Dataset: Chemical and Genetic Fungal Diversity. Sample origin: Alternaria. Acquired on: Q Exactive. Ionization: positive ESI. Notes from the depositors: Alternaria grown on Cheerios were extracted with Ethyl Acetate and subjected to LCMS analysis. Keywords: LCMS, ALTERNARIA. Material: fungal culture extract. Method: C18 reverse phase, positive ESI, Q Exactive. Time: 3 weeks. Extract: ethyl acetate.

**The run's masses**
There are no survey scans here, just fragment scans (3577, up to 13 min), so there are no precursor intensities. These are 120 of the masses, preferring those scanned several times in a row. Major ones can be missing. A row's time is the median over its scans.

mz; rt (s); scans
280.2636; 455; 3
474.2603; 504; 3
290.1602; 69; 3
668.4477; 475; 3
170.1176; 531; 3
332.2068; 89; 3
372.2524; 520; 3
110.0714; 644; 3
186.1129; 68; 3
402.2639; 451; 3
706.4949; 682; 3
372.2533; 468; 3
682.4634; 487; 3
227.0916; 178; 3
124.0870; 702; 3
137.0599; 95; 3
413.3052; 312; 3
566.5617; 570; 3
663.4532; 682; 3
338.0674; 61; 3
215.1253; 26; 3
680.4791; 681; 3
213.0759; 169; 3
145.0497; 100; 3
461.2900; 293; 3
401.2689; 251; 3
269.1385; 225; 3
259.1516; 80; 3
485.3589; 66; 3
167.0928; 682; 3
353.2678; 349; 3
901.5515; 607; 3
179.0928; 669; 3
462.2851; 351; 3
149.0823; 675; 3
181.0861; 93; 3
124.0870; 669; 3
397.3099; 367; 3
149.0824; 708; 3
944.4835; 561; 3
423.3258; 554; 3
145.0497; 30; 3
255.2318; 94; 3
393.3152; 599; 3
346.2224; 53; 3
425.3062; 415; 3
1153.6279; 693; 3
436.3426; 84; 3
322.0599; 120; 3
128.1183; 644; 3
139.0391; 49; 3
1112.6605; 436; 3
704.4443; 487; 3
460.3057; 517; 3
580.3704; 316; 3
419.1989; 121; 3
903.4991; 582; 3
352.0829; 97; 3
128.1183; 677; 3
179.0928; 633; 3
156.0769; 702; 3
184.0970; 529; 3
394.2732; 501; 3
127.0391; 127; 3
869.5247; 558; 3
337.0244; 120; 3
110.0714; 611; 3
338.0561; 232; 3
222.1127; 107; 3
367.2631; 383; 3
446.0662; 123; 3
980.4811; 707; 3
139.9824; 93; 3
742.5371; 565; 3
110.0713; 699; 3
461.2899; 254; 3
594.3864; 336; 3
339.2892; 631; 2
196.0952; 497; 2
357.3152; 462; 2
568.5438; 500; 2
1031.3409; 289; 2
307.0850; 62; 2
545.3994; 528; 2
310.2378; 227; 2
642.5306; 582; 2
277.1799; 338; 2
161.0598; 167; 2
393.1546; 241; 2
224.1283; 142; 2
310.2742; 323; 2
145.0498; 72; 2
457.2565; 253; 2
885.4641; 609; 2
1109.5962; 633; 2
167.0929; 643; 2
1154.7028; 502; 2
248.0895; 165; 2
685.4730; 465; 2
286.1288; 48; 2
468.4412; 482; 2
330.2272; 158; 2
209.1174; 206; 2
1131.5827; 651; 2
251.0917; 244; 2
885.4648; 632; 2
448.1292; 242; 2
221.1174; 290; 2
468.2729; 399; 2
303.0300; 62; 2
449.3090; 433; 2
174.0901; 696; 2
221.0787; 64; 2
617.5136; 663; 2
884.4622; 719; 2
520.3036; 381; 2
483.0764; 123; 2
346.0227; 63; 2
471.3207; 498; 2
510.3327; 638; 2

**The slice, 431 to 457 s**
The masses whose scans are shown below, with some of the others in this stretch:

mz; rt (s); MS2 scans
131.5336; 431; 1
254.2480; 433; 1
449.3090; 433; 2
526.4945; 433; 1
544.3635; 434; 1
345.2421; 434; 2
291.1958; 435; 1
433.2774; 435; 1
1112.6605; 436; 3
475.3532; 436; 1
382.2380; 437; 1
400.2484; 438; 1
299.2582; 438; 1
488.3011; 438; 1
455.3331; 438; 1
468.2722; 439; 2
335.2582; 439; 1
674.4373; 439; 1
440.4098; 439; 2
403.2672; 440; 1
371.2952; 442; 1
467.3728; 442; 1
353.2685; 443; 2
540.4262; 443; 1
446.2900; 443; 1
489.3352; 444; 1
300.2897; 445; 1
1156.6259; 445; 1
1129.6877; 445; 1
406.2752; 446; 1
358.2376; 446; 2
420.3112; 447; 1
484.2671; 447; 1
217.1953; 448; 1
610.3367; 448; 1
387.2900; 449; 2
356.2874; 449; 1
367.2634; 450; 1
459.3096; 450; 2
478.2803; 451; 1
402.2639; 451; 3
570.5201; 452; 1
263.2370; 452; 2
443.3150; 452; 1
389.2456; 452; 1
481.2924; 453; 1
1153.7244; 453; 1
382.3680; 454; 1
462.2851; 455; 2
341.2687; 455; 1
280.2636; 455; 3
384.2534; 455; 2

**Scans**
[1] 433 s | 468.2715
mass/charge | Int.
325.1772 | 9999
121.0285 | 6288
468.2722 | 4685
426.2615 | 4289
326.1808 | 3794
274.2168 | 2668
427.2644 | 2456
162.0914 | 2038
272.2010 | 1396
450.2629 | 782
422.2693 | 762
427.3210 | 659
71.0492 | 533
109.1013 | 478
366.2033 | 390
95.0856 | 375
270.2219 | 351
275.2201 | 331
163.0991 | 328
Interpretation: Mass differences fit C2H2O to 426.2615. Ion formula probably C26H39NNaO5+. A better scan would help confirm this.

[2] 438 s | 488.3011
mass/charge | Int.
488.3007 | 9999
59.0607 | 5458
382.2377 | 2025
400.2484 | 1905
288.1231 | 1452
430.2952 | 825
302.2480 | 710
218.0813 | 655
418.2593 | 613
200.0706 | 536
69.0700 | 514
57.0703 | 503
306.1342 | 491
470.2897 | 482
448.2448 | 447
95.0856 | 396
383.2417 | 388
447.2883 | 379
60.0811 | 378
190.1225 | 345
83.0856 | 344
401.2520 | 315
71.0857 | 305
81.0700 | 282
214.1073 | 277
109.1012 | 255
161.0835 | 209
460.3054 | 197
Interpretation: Small ions: 95.0856 C7H11+, 69.0700 C5H9+, 60.0811 C3H10N+, 59.0607 C2H7N2+, 57.0703 C4H9+. No confident formula. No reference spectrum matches.

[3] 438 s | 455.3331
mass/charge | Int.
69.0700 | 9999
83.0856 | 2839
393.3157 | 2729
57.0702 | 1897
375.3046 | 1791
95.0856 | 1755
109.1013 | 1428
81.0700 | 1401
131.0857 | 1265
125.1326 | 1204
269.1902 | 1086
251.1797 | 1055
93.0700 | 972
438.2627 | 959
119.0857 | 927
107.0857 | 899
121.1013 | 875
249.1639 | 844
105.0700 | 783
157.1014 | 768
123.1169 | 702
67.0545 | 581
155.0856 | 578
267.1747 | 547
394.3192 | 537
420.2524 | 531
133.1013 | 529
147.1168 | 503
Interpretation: Small ions: 109.1013 C8H13+, 95.0856 C7H11+, 83.0856 C6H11+, 69.0700 C5H9+, 57.0702 C4H9+. No confident formula. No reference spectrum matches.

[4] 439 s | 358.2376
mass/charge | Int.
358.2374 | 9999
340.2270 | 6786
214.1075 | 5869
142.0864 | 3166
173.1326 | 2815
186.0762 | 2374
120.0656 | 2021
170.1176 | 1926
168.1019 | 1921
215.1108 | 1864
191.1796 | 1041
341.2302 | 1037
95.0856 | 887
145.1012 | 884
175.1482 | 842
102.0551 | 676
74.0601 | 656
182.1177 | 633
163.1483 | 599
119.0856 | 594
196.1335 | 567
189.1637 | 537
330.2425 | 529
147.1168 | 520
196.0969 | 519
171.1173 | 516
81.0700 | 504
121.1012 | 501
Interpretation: Mass differences fit H2O to 340.2270. Small ions: 173.1326 C13H17+, 170.1176 C9H16NO2+, 142.0864 C7H12NO2+, 120.0656 C4H10NO3+, 95.0856 C7H11+. No confident formula. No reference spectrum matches.

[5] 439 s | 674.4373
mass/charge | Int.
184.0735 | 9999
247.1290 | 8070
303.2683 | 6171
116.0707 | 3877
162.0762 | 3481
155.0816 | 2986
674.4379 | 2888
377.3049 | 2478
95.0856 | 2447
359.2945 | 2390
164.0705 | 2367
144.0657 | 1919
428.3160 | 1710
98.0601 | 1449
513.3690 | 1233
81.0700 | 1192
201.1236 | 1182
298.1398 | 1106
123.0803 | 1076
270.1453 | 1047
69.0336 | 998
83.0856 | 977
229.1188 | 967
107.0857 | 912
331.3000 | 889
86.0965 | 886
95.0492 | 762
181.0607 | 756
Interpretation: Small ions: 162.0762 C6H12NO4+, 155.0816 C7H11N2O2+, 144.0657 C6H10NO3+, 116.0707 C5H10NO2+, 95.0856 C7H11+. Ranked ion formulas (unconfirmed): C37H60N3O8+ 0.57. If right, neutral C37H59N3O8, [M+H]+. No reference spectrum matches.

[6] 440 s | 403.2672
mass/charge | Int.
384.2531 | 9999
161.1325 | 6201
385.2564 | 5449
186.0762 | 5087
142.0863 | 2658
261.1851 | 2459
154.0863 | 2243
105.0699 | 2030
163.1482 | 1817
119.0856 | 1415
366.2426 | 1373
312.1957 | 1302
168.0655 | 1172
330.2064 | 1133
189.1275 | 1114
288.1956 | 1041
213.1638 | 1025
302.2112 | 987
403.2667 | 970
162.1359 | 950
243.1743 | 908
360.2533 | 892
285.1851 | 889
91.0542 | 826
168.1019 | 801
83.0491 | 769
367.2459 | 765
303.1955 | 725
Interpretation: Mass differences fit H2O to 385.2564. Likely formula C24H35NO4 ([M+H]+, ion C24H36NO4+). What was isolated is the M+1 isotope of that ion.

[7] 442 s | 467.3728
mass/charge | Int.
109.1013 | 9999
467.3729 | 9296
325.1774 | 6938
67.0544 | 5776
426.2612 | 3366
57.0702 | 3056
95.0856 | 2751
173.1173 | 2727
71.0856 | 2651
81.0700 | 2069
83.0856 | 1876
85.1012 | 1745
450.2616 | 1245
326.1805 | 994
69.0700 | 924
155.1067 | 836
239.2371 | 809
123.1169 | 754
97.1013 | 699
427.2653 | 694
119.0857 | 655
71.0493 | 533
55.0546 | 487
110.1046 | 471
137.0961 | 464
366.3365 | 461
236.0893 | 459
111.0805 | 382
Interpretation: Ion formula probably C28H51O5+.

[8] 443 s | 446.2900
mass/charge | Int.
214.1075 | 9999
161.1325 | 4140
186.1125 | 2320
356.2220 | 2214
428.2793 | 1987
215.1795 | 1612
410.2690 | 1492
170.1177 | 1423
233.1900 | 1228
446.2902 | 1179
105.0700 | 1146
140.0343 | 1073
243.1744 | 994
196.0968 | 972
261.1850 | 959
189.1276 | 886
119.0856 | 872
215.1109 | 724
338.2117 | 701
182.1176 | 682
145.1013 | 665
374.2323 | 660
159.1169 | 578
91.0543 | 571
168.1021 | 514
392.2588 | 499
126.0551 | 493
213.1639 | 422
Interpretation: Fragment formulas: 356.2220 C22H30NO3+, 214.1075 C10H16NO4+, 186.1125 C9H16NO3+, 161.1325 C12H17+. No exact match. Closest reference: a known compound, CCC(C)c1c(O)c(C(=O)C2C3C(C)CC(C)CC3C=CC2C2(C)OC2C)c(O)n1C ([M+H]+ 430.2952), shifted by +15.9949 (+O). 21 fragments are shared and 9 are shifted. That gives C26H39NO5 ([M+H]+). The formula is firmer than the structure.

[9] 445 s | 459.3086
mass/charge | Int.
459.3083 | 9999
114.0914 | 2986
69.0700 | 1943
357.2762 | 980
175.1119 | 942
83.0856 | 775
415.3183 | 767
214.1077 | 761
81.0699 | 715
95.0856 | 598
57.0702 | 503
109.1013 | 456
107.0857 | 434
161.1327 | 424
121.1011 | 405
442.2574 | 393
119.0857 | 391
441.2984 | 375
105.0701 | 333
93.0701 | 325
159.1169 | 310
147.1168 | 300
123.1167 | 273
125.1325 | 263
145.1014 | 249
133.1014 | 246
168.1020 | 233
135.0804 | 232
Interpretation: Mass differences fit H2O to 441.2984, CO2 to 415.3183. Ion formula probably C28H43O5+. A better scan would help confirm this.

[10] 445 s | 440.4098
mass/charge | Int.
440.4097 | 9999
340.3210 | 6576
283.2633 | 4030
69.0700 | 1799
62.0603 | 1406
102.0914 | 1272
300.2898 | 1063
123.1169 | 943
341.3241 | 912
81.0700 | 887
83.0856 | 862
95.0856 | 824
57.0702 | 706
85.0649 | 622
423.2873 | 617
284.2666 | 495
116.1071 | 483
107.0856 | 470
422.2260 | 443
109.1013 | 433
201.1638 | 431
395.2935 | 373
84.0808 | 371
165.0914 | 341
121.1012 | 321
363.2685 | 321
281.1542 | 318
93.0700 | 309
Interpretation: Peaks explained: 340.3210 C21H42NO2+, 283.2633 C18H35O2+, 69.0700 C5H9+, 62.0603 C2H8NO+. Likely formula C27H53NO3 ([M+H]+, ion C27H54NO3+).
Candidates for C27H53NO3 [M+H]+, with the chance of each:
CCCCCCCCCCCCCCCC(=O)OCCN1C(C)(C)CC(O)CC1(C)C (in silico), p=0.20
other, p=0.80

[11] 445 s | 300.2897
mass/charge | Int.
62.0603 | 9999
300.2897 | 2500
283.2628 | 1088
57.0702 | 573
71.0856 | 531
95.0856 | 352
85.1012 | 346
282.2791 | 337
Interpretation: Neutral formula C18H37NO2 ([M+H]+); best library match Palmitoylethanolamide, SMILES C(CC)CCCCCCCCCCCCC(=O)NCCO. Chain, branch and double-bond positions are not determined.

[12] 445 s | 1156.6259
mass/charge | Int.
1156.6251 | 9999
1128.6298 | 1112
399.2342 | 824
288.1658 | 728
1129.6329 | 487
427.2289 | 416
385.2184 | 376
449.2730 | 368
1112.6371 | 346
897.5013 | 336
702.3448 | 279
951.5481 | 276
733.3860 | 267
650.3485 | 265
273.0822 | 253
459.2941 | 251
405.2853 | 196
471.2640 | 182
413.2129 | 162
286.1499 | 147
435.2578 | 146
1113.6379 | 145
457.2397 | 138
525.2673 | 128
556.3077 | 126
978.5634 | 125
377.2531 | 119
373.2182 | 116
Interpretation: Mass differences fit CO to 1128.6298, CO2 to 1112.6371. No confident formula. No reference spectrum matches.

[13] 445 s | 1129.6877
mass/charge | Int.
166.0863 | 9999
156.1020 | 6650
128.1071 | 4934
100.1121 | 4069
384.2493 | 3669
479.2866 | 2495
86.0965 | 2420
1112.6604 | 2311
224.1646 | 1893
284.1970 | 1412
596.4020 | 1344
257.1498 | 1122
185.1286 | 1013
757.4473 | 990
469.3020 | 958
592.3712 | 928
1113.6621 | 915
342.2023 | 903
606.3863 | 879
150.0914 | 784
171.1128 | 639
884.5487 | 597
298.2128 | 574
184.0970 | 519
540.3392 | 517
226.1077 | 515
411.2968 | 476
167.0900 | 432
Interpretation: Assigned ions: 166.0863 C9H12NO2+, 156.1020 C8H14NO2+, 128.1071 C7H14NO+. Likely formula C56H89N9O14 ([M+NH4]+, ion C56H93N10O14+).

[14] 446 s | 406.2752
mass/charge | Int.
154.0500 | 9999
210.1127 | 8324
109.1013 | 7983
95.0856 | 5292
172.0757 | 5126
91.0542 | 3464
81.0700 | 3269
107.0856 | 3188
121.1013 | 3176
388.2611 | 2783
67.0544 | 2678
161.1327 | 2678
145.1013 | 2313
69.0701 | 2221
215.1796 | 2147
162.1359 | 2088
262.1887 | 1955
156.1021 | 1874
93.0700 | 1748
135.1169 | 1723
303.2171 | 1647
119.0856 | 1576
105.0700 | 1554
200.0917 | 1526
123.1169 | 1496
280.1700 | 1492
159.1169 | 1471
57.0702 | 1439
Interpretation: Small ions: 154.0500 C7H8NO3+, 109.1013 C8H13+, 95.0856 C7H11+, 91.0542 C7H7+, 81.0700 C6H9+. Commonly read as 91.0542 (benzyl or tropylium), though other structures fit. No confident formula. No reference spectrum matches.

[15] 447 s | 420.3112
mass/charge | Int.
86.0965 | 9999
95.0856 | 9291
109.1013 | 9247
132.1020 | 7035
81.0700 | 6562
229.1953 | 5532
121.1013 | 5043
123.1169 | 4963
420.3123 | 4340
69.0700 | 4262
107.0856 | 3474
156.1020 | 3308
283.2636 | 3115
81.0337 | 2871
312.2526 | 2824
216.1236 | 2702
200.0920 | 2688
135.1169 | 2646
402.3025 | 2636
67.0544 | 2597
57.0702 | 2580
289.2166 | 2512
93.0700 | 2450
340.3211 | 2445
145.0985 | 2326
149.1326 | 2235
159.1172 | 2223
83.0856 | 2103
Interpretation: Ion formula C25H42NO4+; adduct and structure open.

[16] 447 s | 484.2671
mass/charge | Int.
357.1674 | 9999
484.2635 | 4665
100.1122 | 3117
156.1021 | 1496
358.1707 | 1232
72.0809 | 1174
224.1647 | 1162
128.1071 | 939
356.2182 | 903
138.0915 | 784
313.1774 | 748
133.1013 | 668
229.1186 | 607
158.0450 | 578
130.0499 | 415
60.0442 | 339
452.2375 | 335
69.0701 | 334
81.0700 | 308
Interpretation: Ion formula probably C26H39NNaO6+. This ion alone may not settle the call.

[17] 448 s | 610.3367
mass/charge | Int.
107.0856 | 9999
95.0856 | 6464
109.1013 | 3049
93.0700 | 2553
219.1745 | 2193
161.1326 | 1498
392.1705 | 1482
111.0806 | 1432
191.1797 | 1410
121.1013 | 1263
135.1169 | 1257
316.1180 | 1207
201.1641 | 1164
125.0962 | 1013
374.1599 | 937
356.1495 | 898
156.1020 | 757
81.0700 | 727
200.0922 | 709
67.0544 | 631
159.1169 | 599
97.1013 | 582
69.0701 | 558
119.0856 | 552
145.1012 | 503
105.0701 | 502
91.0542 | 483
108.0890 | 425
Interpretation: Ion formula probably C35H48NO8+. This spectrum alone may not be enough to confirm it.

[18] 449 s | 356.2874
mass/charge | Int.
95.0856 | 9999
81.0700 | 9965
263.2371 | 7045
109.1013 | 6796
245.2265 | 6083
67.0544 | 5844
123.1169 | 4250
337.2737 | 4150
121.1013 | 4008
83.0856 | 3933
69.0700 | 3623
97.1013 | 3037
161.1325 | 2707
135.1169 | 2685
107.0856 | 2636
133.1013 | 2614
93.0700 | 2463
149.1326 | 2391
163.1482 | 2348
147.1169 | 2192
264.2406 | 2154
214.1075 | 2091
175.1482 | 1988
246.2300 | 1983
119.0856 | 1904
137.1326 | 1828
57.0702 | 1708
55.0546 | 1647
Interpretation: Tentatively the lipid MG 18:2 (C21H38O4, [M+H]+). What was isolated is the M+1 isotope of that ion.

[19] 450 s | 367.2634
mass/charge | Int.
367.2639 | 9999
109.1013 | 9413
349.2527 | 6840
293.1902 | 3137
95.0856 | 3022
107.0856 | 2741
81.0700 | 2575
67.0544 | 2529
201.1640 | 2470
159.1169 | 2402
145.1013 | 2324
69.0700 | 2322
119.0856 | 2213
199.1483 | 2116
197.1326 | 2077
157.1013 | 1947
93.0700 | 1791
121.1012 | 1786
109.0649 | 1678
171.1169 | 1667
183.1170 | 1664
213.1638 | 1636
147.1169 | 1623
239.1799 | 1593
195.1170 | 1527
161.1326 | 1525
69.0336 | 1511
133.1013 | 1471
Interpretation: Ion formula C25H35O2+; adduct and structure open.

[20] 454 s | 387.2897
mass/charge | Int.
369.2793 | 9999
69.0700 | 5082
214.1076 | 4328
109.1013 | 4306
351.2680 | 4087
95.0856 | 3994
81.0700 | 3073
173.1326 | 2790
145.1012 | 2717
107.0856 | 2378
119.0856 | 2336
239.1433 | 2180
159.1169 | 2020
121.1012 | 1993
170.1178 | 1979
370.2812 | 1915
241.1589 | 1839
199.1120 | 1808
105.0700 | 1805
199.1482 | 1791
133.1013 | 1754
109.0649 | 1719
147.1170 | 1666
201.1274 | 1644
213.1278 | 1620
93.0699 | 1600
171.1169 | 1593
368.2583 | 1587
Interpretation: Mass differences fit H2O to 369.2793, 2 H2O to 351.2680. Likely formula C25H38O3 ([M+H]+, ion C25H39O3+).
Candidates for C25H38O3 [M+H]+, with the chance of each:
6-epi-ophiobolin C, CC(C)=CCCC(C)C1CCC2(C)CC3C(C(=O)CC3(C)O)C(C=O)=CCC12, p=0.10
other, p=0.90

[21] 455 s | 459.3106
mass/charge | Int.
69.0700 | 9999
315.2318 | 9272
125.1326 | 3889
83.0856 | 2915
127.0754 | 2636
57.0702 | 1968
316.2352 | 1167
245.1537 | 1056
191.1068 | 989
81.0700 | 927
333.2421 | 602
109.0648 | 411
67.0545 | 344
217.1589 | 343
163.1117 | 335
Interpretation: Fragments: 315.2318 C21H31O2+, 125.1326 C9H17+, 69.0700 C5H9+. Ion formula C28H43O5+; adduct and structure open.

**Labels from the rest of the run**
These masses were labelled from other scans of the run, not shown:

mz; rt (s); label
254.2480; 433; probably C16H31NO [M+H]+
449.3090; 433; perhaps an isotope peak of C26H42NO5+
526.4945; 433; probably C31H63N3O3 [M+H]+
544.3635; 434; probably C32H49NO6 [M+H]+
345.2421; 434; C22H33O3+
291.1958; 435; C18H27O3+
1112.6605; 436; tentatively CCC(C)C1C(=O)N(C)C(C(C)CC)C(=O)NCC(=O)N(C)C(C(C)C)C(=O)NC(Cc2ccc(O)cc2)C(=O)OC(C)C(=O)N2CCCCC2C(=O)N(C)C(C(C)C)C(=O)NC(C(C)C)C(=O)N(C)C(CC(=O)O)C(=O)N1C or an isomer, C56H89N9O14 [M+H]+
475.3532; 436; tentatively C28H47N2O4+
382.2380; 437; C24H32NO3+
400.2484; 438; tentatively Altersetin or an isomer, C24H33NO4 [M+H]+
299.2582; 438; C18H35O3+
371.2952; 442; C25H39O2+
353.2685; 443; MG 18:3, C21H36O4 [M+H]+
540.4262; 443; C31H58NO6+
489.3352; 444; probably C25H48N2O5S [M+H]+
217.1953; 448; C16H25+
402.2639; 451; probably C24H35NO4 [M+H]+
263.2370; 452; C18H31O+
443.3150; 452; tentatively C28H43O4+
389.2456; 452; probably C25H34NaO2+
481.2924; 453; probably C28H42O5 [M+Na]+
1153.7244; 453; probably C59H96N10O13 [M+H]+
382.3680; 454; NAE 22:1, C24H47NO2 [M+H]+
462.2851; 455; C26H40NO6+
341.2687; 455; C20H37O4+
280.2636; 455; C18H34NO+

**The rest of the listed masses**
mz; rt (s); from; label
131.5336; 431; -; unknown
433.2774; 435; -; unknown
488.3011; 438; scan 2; unknown
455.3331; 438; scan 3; unknown
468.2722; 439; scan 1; tentatively C26H39NNaO5+
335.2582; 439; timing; probably [M+H-H2O]+ of the molecule that gives 353.2685 (MG 18:3)
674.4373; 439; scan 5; unknown
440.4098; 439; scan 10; probably C27H53NO3 [M+H]+
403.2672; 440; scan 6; perhaps an isotope peak of C24H36NO4+
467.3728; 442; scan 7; tentatively C28H51O5+
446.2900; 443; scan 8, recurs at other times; probably C26H39NO5 [M+H]+ (perhaps background, or a peak's tail)
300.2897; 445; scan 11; putatively Palmitoylethanolamide or an isomer, C18H37NO2 [M+H]+
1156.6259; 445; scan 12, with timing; probably [M+2Na-H]+ of the molecule that gives 1129.6877 (C56H89N9O14)
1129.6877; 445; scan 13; probably C56H89N9O14 [M+NH4]+
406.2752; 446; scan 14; unknown
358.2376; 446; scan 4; unknown
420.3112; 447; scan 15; C25H42NO4+
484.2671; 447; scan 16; tentatively C26H39NNaO6+
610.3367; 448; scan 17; tentatively C35H48NO8+
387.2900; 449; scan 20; probably C25H38O3 [M+H]+
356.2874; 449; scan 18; perhaps an isotope peak of C21H39O4+
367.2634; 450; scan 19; C25H35O2+
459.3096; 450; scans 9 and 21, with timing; probably [M+H]+ of the molecule that gives 481.2924 (C28H42O5)
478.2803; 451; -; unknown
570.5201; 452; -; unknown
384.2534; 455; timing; probably [M+H-H2O]+ of the molecule that gives 402.2639 (C24H35NO4)

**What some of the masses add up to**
- At 443 s, 2 masses probably come from one molecule, MG 18:3 (C21H36O4): 353.2685 [M+H]+ and 335.2582 [M+H-H2O]+.
- At 445 s, 2 masses probably come from one molecule, C56H89N9O14: 1129.6877 [M+NH4]+ and 1156.6259 [M+2Na-H]+.
- At 451 s, 2 masses probably come from one molecule, C24H35NO4: 402.2639 [M+H]+ and 384.2534 [M+H-H2O]+.
- At 453 s, 2 masses probably come from one molecule, C28H42O5: 481.2924 [M+Na]+ and 459.3096 [M+H]+.